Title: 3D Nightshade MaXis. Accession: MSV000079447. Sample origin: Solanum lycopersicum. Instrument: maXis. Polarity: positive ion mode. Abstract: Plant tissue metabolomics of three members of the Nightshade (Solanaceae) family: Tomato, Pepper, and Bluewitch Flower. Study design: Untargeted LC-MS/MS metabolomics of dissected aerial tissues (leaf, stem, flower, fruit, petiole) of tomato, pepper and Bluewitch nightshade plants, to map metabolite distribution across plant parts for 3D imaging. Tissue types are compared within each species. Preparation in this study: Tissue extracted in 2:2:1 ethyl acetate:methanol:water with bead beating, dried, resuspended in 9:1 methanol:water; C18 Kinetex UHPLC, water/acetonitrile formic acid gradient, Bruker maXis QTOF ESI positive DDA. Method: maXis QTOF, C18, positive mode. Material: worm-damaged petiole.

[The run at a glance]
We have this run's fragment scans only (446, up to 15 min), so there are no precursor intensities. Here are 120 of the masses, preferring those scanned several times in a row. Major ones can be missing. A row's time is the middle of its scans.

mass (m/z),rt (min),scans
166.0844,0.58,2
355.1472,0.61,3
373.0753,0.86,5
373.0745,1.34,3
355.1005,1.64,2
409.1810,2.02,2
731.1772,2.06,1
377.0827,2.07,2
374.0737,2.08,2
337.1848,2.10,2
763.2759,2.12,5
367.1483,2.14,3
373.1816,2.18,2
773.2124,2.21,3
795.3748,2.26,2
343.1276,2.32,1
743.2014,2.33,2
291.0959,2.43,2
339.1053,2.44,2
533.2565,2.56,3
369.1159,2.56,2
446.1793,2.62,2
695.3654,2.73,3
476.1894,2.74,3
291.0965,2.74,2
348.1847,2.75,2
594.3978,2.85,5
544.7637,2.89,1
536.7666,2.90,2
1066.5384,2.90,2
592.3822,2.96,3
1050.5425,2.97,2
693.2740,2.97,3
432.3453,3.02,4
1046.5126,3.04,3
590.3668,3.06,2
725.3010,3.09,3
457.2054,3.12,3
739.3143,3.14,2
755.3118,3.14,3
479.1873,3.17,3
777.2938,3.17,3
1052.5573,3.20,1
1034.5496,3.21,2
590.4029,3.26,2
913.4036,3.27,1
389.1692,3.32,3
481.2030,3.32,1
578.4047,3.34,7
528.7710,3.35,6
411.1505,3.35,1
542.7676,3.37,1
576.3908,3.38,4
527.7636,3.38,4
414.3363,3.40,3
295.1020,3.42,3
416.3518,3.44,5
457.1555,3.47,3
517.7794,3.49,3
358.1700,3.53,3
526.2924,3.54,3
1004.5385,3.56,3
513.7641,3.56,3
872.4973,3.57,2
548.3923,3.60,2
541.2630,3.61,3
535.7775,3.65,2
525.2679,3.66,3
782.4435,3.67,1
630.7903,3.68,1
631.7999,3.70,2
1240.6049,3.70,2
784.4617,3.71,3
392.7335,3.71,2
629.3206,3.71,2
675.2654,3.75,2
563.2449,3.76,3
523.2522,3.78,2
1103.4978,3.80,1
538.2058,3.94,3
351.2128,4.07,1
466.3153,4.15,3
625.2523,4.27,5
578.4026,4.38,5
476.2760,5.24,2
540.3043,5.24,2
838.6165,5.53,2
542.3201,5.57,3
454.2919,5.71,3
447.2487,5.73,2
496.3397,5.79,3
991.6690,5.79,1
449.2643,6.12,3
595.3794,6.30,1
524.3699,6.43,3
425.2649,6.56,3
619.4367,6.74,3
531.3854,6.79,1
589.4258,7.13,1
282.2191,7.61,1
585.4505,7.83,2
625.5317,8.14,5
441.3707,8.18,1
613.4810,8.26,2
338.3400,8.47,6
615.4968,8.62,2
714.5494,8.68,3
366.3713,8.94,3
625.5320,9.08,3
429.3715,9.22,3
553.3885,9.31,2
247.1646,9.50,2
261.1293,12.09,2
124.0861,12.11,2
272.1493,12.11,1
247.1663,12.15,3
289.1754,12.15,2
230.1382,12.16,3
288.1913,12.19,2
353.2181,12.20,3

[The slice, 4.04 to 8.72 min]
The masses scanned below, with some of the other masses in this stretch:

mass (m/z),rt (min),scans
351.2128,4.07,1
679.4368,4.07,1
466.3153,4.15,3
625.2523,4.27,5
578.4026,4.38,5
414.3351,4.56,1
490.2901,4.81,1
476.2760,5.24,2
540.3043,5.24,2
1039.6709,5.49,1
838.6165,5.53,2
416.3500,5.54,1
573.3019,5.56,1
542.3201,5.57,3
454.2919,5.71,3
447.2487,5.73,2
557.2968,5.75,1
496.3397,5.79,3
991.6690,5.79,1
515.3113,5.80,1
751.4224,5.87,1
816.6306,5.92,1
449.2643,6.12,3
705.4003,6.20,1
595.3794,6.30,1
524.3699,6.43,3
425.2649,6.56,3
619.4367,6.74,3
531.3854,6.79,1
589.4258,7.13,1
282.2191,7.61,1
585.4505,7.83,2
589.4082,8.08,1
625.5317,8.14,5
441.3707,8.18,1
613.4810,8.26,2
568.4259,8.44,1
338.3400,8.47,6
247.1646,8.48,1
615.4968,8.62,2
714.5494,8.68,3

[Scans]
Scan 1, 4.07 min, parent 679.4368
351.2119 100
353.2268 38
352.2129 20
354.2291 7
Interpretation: Ion formula probably C36H64NaO10+.

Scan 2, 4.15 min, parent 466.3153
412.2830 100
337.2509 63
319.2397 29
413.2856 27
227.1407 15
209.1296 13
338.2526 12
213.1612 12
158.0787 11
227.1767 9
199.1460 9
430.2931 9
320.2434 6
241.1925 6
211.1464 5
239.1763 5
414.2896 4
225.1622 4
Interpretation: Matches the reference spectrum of glycocholic acid. Formula C26H43NO6, ion [M+H]+, structure C12CCC(C(C)CCC(=O)NCC(=O)O)C1(C)C(O)CC1C2C(O)CC2CC(O)CCC21C. Ambiguous: glycohyocholic acid (CC(CCC(=O)NCC(=O)O)C1CCC2C3C(O)C(O)C4CC(O)CCC4(C)C3CCC12C) fits too.
Assigned peaks: 158.0787 = C7H12NO3+; 199.1460 = C15H19+; 209.1296 = C16H17+; 211.1464 = C16H19+; 213.1612 = C16H21+; 225.1622 = C17H21+; 227.1407 = C16H19O+; 227.1767 = C17H23+; 239.1763 = C18H23+; 241.1925 = C18H25+; 319.2397 = C24H31+; 337.2509 = C24H33O+; 412.2830 = C26H38NO3+ loss of 3 H2O; 430.2931 = C26H40NO4+ loss of 2 H2O

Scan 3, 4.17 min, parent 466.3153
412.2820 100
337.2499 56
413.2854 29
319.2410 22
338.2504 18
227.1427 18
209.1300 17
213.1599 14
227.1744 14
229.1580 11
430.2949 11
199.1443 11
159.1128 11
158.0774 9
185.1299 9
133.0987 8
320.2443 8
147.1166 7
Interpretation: Formula C26H43NO6, ion [M+H]+. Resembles glycocholic acid (CC(CCC(=O)NCC(=O)O)C1CCC2C3C(O)CC4CC(O)CCC4(C)C3CC(O)C12C) but not peak for peak; possibly an isomer. Could also be glycohyocholic acid (CC(CCC(=O)NCC(=O)O)C1CCC2C3C(O)C(O)C4CC(O)CCC4(C)C3CCC12C).
Assigned peaks: 185.1299 = C14H17+; 209.1300 = C16H17+; 227.1427 = C16H19O+; 229.1580 = C16H21O+; 319.2410 = C24H31+; 337.2499 = C24H33O+; 412.2820 = C26H38NO3+ loss of 3 H2O

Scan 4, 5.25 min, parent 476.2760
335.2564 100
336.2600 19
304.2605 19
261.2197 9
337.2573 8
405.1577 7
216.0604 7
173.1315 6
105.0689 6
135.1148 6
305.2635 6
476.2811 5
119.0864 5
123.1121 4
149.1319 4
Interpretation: Fragments are those of a lysophosphatidylethanolamine. Mass fits LPE 18:3, C23H42NO7P, as [M+H]+.
Assigned peaks: 105.0689 = C8H9+; 135.1148 = C10H15+; 149.1319 = C11H17+; 173.1315 = C13H17+; 216.0604 = C5H15NO6P+; 261.2197 = C18H29O+; 304.2605 = C20H34NO+; 335.2564 = C21H35O3+

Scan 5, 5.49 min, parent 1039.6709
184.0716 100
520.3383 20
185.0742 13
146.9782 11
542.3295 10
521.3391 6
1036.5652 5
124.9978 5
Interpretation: Ion formula probably C52H101N2O14P2+.
Assigned peaks: 146.9782 = C3HNO6+•; 184.0716 = C5H15NO4P+

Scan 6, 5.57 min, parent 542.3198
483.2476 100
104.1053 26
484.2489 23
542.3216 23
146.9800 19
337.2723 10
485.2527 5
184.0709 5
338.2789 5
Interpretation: Ion C26H50NNaO7P+, likely [M+Na]+ of C26H50NO7P; structure open.
Assigned peaks: 104.1053 = C5H14NO+; 146.9800 = C2H5NaO4P+; 337.2723 = C21H37O3+; 483.2476 = C23H41NaO7P+ loss of C3H9N; 542.3216 = precursor

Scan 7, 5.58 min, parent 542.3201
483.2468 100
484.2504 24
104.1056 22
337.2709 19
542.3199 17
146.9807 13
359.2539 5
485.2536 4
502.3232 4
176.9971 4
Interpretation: Ion C26H50NNaO7P+, likely [M+Na]+ of C26H50NO7P; structure open.
Assigned peaks: 104.1056 = C5H14NO+; 146.9807 = C2H5NaO4P+; 483.2468 = C23H41NaO7P+ loss of C3H9N; 542.3199 = precursor

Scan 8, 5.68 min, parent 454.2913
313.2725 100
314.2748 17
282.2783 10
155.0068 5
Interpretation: Level 3: LPE 16:0 | C21H44NO7P | [M+H]+.
Assigned peaks: 282.2783 = C18H36NO+; 313.2725 = C19H37O3+

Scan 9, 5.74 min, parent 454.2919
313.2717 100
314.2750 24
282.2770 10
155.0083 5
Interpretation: LPE 16:0, C21H44NO7P, [M+H]+; lysophosphatidylethanolamine by its class-specific fragments.
Assigned peaks: 155.0083 = C3H8O5P+; 282.2770 = C18H36NO+; 313.2717 = C19H37O3+

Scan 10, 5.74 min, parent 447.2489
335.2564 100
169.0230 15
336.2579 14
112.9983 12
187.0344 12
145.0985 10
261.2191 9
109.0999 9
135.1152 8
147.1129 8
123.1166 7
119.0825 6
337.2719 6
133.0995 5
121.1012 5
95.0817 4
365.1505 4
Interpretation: Ion C22H40O7P+, likely [M+H]+ of C22H39O7P; structure open.
Possible structures for C22H39O7P [M+H]+ (probability): CCC=CCC=CCC=CCCCCCCCC(=O)OCC(O)COP(=O)(O)OC (in silico): 0.20; CCC=CCC=CCC=CCCCCCCCC(=O)OC(CO)COP(=O)(O)OC (in silico): 0.03; not listed: 0.77
Assigned peaks: 109.0999 = C8H13+; 112.9983 = CH6O4P+; 121.1012 = C9H13+; 123.1166 = C9H15+; 133.0995 = C10H13+; 135.1152 = C10H15+; 187.0344 = C4H12O6P+; 261.2191 = C18H29O+; 335.2564 = C21H35O3+; 337.2719 = C21H37O3+

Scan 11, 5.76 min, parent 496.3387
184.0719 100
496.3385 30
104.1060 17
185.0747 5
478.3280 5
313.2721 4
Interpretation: Fragments are those of a lysophosphatidylcholine. Mass fits LPC 16:0, C24H50NO7P, as [M+H]+.
Assigned peaks: 104.1060 = C5H14NO+; 184.0719 = C5H15NO4P+; 313.2721 = C19H37O3+; 478.3280 = C24H49NO6P+ loss of H2O; 496.3385 = precursor

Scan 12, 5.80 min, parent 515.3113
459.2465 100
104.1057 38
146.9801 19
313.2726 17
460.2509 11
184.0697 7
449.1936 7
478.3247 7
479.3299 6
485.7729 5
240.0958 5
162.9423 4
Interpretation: Precursor loses C4H8 to 459.2465. Low-mass fragments fit 104.1057 C5H14NO+. Commonly read as 104.1057 (choline), though other structures fit.

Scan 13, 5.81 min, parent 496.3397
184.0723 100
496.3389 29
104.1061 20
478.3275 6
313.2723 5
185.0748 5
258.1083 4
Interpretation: Lipid: LPC 16:0 (C24H50NO7P, [M+H]+).
Assigned peaks: 104.1061 = C5H14NO+; 184.0723 = C5H15NO4P+; 258.1083 = C8H21NO6P+; 313.2723 = C19H37O3+; 478.3275 = C24H49NO6P+ loss of H2O; 496.3389 = precursor

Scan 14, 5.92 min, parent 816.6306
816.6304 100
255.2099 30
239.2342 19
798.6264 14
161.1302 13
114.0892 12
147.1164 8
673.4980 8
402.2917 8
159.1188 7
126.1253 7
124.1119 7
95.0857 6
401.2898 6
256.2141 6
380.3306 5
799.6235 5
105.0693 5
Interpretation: Low-mass fragments fit 147.1164 C11H15+, 124.1119 C8H14N+, 105.0693 C8H9+, 95.0857 C7H11+.

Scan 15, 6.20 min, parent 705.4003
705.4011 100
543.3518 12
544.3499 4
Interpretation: Ion C33H62NaO14+, likely [M+Na]+ of C33H62O14; structure open.
Assigned peaks: 543.3518 = C29H51O9+; 705.4011 = precursor

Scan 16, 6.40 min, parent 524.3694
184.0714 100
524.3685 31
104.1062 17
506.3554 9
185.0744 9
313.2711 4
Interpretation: Fragments are those of a lysophosphatidylcholine. Mass fits LPC 18:0, C26H54NO7P, as [M+H]+.
Assigned peaks: 104.1062 = C5H14NO+; 184.0714 = C5H15NO4P+; 313.2711 = C19H37O3+; 506.3554 = C26H53NO6P+ loss of H2O; 524.3685 = precursor

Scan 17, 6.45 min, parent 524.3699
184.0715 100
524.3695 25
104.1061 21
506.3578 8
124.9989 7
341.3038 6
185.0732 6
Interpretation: Fragments are those of a lysophosphatidylcholine. Mass fits LPC 18:0, C26H54NO7P, as [M+H]+.
Assigned peaks: 104.1061 = C5H14NO+; 124.9989 = C2H6O4P+; 184.0715 = C5H15NO4P+; 341.3038 = C21H41O3+; 506.3578 = C26H53NO6P+ loss of H2O; 524.3695 = precursor

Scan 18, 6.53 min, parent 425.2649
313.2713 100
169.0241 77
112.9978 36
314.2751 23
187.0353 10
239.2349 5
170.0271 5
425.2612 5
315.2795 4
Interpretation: Tentatively CCCCCCCCCCCCCCCC(=O)OCC(O)COP(=O)(O)OC or a related isomer (C20H41O7P, [M+H]+).
Assigned peaks: 112.9978 = CH6O4P+; 169.0241 = C4H10O5P+; 187.0353 = C4H12O6P+; 239.2349 = C16H31O+; 313.2713 = C19H37O3+; 425.2612 = precursor

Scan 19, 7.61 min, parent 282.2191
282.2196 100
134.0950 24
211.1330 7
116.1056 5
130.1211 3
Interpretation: [M+H]+ of C20H27N; best candidate, uncertain: N-phenyl-4-(2,4,4-trimethylpentan-2-yl)aniline, CC(C)(C)CC(C)(C)c1ccc(Nc2ccccc2)cc1.
Possible structures for C20H27N [M+H]+ (probability): N-phenyl-4-(2,4,4-trimethylpentan-2-yl)aniline, CC(C)(C)CC(C)(C)c1ccc(Nc2ccccc2)cc1: 0.54; DBDPA, CC(C)(C)c1ccc(Nc2ccc(C(C)(C)C)cc2)cc1: 0.10; 4-(2-methylheptan-2-yl)-N-phenylaniline, CCCCCC(C)(C)c1ccc(Nc2ccccc2)cc1: 0.06; not listed: 0.30
Assigned peaks: 134.0950 = C9H12N+; 211.1330 = C15H17N+•; 282.2196 = precursor

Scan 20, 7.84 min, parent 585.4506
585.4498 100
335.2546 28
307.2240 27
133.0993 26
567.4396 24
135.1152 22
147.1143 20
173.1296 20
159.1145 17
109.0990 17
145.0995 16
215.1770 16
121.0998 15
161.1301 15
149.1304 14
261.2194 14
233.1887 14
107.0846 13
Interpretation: Ion formula probably C37H61O5+.
Assigned peaks: 107.0846 = C8H11+; 121.0998 = C9H13+; 133.0993 = C10H13+; 135.1152 = C10H15+; 145.0995 = C11H13+; 149.1304 = C11H17+; 159.1145 = C12H15+; 161.1301 = C12H17+; 215.1770 = C16H23+; 233.1887 = C16H25O+; 261.2194 = C18H29O+; 307.2240 = C19H31O3+; 335.2546 = C21H35O3+; 567.4396 = C37H59O4+ loss of H2O; 585.4498 = precursor

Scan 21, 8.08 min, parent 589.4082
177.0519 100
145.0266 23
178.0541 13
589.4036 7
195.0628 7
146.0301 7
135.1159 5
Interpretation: Ion formula probably C35H57O7+.
Assigned peaks: 135.1159 = C10H15+; 145.0266 = C9H5O2+; 177.0519 = C10H9O3+; 195.0628 = C10H11O4+; 589.4036 = precursor

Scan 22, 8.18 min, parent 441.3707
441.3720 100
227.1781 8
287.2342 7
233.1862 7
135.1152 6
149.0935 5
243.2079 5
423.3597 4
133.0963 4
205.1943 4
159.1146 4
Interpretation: [M+H]+ of C30H48O2; best candidate, uncertain: 11-oxo-beta-amyrin, CC1(C)CCC2(C)CCC3(C)C(=CC(=O)C4C5(C)CCC(O)C(C)(C)C5CCC43C)C2C1. Likely class: Prenol lipids.
Possible structures for C30H48O2 [M+H]+ (probability): 11-oxo-beta-amyrin, CC1(C)CCC2(C)CCC3(C)C(=CC(=O)C4C5(C)CCC(O)C(C)(C)C5CCC43C)C2C1: 0.59; 11-oxo-alpha-amyrin, CC1CCC2(C)CCC3(C)C(=CC(=O)C4C5(C)CCC(O)C(C)(C)C5CCC43C)C2C1C: 0.14; C=C(C)C1CCC2(C)C(=O)CC3(C)C(CCC4C5(C)CCC(O)C(C)(C)C5CCC43C)C12: 0.04; not listed: 0.23
Assigned peaks: 135.1152 = C10H15+; 159.1146 = C12H15+; 205.1943 = C15H25+; 227.1781 = C17H23+; 243.2079 = C18H27+; 287.2342 = C20H31O+; 423.3597 = C30H47O+ loss of H2O; 441.3720 = precursor

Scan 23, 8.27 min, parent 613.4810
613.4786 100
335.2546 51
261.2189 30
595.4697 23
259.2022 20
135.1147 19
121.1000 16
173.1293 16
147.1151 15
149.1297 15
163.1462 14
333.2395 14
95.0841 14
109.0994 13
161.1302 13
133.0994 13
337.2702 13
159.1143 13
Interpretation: Ion C39H65O5+, likely [M+H]+ of C39H64O5; structure open.
Assigned peaks: 95.0841 = C7H11+; 109.0994 = C8H13+; 121.1000 = C9H13+; 133.0994 = C10H13+; 135.1147 = C10H15+; 147.1151 = C11H15+; 161.1302 = C12H17+; 163.1462 = C12H19+; 259.2022 = C18H27O+; 261.2189 = C18H29O+; 333.2395 = C21H33O3+; 335.2546 = C21H35O3+; 337.2702 = C21H37O3+; 595.4697 = C39H63O4+ loss of H2O; 613.4786 = precursor

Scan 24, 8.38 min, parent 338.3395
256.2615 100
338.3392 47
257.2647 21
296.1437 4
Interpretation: The ion is C22H44NO+. Likely class: Fatty Acyls.
Possible structures for C22H43NO [M+H]+ (probability): N-cyclohexylhexadecanamide, CCCCCCCCCCCCCCCC(=O)NC1CCCCC1: 0.35; not listed: 0.65
Assigned peaks: 256.2615 = C16H34NO+ loss of C6H10; 338.3392 = precursor

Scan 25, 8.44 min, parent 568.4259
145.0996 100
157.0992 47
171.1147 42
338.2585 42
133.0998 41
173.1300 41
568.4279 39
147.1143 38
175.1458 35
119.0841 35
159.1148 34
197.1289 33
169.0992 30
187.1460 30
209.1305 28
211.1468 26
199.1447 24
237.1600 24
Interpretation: Low-mass fragments fit 157.0992 C12H13+, 145.0996 C11H13+, 133.0998 C10H13+, 119.0841 C9H11+.

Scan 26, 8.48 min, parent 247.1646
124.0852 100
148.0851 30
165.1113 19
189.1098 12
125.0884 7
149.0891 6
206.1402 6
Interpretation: Ion formula probably C12H19N6+.
Assigned peaks: 124.0852 = C6H10N3+; 148.0851 = C8H10N3+ loss of C4H9N3; 165.1113 = C8H13N4+ loss of C4H6N2

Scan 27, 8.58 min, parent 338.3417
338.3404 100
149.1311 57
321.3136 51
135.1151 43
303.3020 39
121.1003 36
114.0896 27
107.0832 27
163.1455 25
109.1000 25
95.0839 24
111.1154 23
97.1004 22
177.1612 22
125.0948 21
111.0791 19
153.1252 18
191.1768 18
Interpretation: Lipid FA 22:1 amide (C22H43NO, [M+H]+); chains and positions are not fixed.
Assigned peaks: 95.0839 = C7H11+; 97.1004 = C7H13+; 109.1000 = C8H13+; 111.0791 = C7H11O+; 111.1154 = C8H15+; 114.0896 = C6H12NO+; 121.1003 = C9H13+; 125.0948 = C8H13O+; 135.1151 = C10H15+; 149.1311 = C11H17+; 153.1252 = C10H17O+; 177.1612 = C13H21+; 303.3020 = C22H39+ loss of H2O + NH3; 321.3136 = C22H41O+ loss of NH3; 338.3404 = precursor

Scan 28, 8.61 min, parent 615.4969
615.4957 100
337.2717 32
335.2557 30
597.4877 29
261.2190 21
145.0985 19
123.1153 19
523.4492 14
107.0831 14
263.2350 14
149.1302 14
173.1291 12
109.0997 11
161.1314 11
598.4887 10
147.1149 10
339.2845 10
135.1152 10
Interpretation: Ion formula probably C39H67O5+.
Assigned peaks: 109.0997 = C8H13+; 123.1153 = C9H15+; 135.1152 = C10H15+; 147.1149 = C11H15+; 149.1302 = C11H17+; 161.1314 = C12H17+; 261.2190 = C18H29O+; 263.2350 = C18H31O+; 335.2557 = C21H35O3+; 337.2717 = C21H37O3+; 339.2845 = C21H39O3+; 523.4492 = C36H59O2+ loss of C3H8O3; 615.4957 = precursor

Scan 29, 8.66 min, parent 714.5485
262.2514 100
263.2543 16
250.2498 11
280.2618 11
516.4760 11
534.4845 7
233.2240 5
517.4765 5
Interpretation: Tentatively the lipid HexCer 34:2;O3 (C40H75NO9, [M+H]+).
Assigned peaks: 233.2240 = C17H29+; 250.2498 = C17H32N+; 262.2514 = C18H32N+; 280.2618 = C18H34NO+; 516.4760 = C34H62NO2+; 534.4845 = C34H64NO3+

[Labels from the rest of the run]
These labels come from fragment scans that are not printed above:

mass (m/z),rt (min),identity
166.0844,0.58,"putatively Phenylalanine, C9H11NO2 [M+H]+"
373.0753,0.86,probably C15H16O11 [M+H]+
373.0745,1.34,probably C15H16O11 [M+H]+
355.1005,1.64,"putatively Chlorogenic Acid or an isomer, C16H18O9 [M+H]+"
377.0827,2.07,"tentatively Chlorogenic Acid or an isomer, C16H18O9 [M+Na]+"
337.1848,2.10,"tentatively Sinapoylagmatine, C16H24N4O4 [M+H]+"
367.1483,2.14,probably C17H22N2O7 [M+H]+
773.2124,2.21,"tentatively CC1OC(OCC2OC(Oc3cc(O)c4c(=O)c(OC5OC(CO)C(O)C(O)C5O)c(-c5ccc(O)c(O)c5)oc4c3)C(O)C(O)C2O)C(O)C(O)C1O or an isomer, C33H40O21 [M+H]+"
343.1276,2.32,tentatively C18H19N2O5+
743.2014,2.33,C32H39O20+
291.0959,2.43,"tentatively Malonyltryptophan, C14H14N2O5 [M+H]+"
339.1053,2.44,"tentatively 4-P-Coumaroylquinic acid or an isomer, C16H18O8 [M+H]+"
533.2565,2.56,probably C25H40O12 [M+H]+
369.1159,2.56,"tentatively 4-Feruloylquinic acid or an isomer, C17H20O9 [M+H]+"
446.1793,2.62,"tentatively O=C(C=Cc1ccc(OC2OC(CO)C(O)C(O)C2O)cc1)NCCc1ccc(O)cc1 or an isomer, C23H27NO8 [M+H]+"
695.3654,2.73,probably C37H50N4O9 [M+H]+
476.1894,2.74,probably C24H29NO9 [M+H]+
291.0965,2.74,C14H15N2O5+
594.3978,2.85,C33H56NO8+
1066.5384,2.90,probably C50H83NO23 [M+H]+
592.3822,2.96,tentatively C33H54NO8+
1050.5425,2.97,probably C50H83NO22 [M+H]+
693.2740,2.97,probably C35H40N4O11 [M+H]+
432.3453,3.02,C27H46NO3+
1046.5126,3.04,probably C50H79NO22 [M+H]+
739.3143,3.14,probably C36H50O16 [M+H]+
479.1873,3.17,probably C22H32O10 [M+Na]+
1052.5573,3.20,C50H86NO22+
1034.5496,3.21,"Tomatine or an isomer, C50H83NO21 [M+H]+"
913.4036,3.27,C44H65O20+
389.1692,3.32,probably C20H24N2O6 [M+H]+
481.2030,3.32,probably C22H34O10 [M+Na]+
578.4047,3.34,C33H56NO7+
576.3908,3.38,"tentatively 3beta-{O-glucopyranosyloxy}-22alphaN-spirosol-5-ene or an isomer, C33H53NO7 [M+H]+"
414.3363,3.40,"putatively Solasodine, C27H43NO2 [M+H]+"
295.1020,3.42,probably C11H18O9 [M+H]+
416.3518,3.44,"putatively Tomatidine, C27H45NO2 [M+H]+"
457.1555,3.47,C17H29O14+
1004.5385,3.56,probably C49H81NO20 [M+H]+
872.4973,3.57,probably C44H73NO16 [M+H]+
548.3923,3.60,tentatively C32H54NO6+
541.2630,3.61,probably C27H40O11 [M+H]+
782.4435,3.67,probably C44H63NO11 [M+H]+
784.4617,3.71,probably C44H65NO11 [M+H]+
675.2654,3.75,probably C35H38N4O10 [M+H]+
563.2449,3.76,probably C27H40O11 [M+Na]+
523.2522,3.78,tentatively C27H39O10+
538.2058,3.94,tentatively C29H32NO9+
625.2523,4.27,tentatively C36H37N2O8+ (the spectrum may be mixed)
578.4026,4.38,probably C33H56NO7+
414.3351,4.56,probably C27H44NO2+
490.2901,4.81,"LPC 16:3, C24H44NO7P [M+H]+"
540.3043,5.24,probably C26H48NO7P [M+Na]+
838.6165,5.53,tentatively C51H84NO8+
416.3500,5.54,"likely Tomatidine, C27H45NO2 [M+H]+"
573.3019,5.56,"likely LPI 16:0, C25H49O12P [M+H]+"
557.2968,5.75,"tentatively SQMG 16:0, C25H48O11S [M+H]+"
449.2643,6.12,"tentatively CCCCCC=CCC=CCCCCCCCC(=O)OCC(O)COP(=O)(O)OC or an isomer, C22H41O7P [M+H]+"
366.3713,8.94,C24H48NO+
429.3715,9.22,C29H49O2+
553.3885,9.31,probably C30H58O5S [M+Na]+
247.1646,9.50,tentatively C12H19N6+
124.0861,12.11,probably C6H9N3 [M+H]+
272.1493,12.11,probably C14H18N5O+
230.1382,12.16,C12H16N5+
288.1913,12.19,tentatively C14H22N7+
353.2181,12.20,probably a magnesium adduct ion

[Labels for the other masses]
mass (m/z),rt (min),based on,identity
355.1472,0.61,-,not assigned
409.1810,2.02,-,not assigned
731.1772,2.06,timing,probably [2M+Na]+ of the molecule that gives 377.0827 (tentatively Chlorogenic Acid or an isomer)
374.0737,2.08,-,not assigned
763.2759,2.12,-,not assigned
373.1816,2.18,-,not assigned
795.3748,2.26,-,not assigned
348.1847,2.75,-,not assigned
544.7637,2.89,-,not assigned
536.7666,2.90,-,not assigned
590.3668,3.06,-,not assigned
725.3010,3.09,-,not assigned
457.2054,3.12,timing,probably [M+H]+ of the molecule that gives 479.1873 (C22H32O10)
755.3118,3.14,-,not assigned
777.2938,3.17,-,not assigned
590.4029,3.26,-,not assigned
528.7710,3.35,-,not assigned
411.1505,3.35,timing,probably [M+Na]+ of the molecule that gives 389.1692 (C20H24N2O6)
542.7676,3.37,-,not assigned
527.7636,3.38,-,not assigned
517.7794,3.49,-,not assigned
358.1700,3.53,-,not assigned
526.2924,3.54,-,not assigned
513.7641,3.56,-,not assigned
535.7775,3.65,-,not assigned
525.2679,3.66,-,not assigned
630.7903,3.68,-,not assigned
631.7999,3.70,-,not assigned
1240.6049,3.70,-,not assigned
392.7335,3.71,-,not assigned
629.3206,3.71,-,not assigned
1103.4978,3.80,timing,probably [2M+Na]+ of the molecule that gives 563.2449 (C27H40O11)
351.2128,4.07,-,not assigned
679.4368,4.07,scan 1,tentatively C36H64NaO10+
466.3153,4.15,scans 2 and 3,"putatively glycocholic acid or an isomer, C26H43NO6 [M+H]+"
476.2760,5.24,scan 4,"LPE 18:3, C23H42NO7P [M+H]+"
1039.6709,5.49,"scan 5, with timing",probably [2M+H]+ of the molecule that gives 542.3201 (C26H50NO7P)
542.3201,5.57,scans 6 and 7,probably C26H50NO7P [M+Na]+
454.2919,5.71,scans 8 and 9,"LPE 16:0, C21H44NO7P [M+H]+"
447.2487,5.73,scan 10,probably C22H39O7P [M+H]+
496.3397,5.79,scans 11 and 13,"LPC 16:0, C24H50NO7P [M+H]+"
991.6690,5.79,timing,probably [2M+H]+ of the molecule that gives 496.3397 (LPC 16:0)
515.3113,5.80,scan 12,not assigned
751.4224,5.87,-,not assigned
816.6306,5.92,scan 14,not assigned
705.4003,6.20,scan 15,probably C33H62O14 [M+Na]+
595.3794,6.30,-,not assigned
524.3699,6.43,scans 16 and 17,"LPC 18:0, C26H54NO7P [M+H]+"
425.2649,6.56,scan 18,"tentatively CCCCCCCCCCCCCCCC(=O)OCC(O)COP(=O)(O)OC or an isomer, C20H41O7P [M+H]+"
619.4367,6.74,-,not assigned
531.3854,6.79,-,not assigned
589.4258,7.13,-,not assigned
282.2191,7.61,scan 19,"tentatively N-phenyl-4-(2,4,4-trimethylpentan-2-yl)aniline, C20H27N [M+H]+, usually a lab contaminant"
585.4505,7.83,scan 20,tentatively C37H61O5+
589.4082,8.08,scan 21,tentatively C35H57O7+
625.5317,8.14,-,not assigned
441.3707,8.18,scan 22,"tentatively 11-oxo-beta-amyrin, C30H48O2 [M+H]+"
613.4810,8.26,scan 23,probably C39H64O5 [M+H]+
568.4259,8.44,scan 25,not assigned
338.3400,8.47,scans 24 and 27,"FA 22:1 amide, C22H43NO [M+H]+, usually a lab contaminant"
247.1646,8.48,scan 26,tentatively C12H19N6+
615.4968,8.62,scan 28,tentatively C39H67O5+
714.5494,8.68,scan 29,"tentatively HexCer 34:2;O3, C40H75NO9 [M+H]+"
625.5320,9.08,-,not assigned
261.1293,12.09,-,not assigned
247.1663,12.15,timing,probably [2M+H]+ of the molecule that gives 124.0861 (C6H9N3)
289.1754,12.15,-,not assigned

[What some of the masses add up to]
- At 2.07 min, 2 masses probably come from one molecule, tentatively Chlorogenic Acid or an isomer (C16H18O9): 377.0827 [M+Na]+ and 731.1772 [2M+Na]+.
- At 3.17 min, 2 masses probably come from one molecule, C22H32O10: 479.1873 [M+Na]+ and 457.2054 [M+H]+.
- At 3.32 min, 2 masses probably come from one molecule, C20H24N2O6: 389.1692 [M+H]+ and 411.1505 [M+Na]+.
- At 3.76 min, 2 masses probably come from one molecule, C27H40O11: 563.2449 [M+Na]+ and 1103.4978 [2M+Na]+.
- At 5.57 min, 2 masses probably come from one molecule, C26H50NO7P: 542.3201 [M+Na]+ and 1039.6709 [2M+H]+.
- At 5.79 min, 2 masses probably come from one molecule, LPC 16:0 (C24H50NO7P): 496.3397 [M+H]+ and 991.6690 [2M+H]+.
- At 12.11 min, 2 masses probably come from one molecule, C6H9N3: 124.0861 [M+H]+ and 247.1663 [2M+H]+.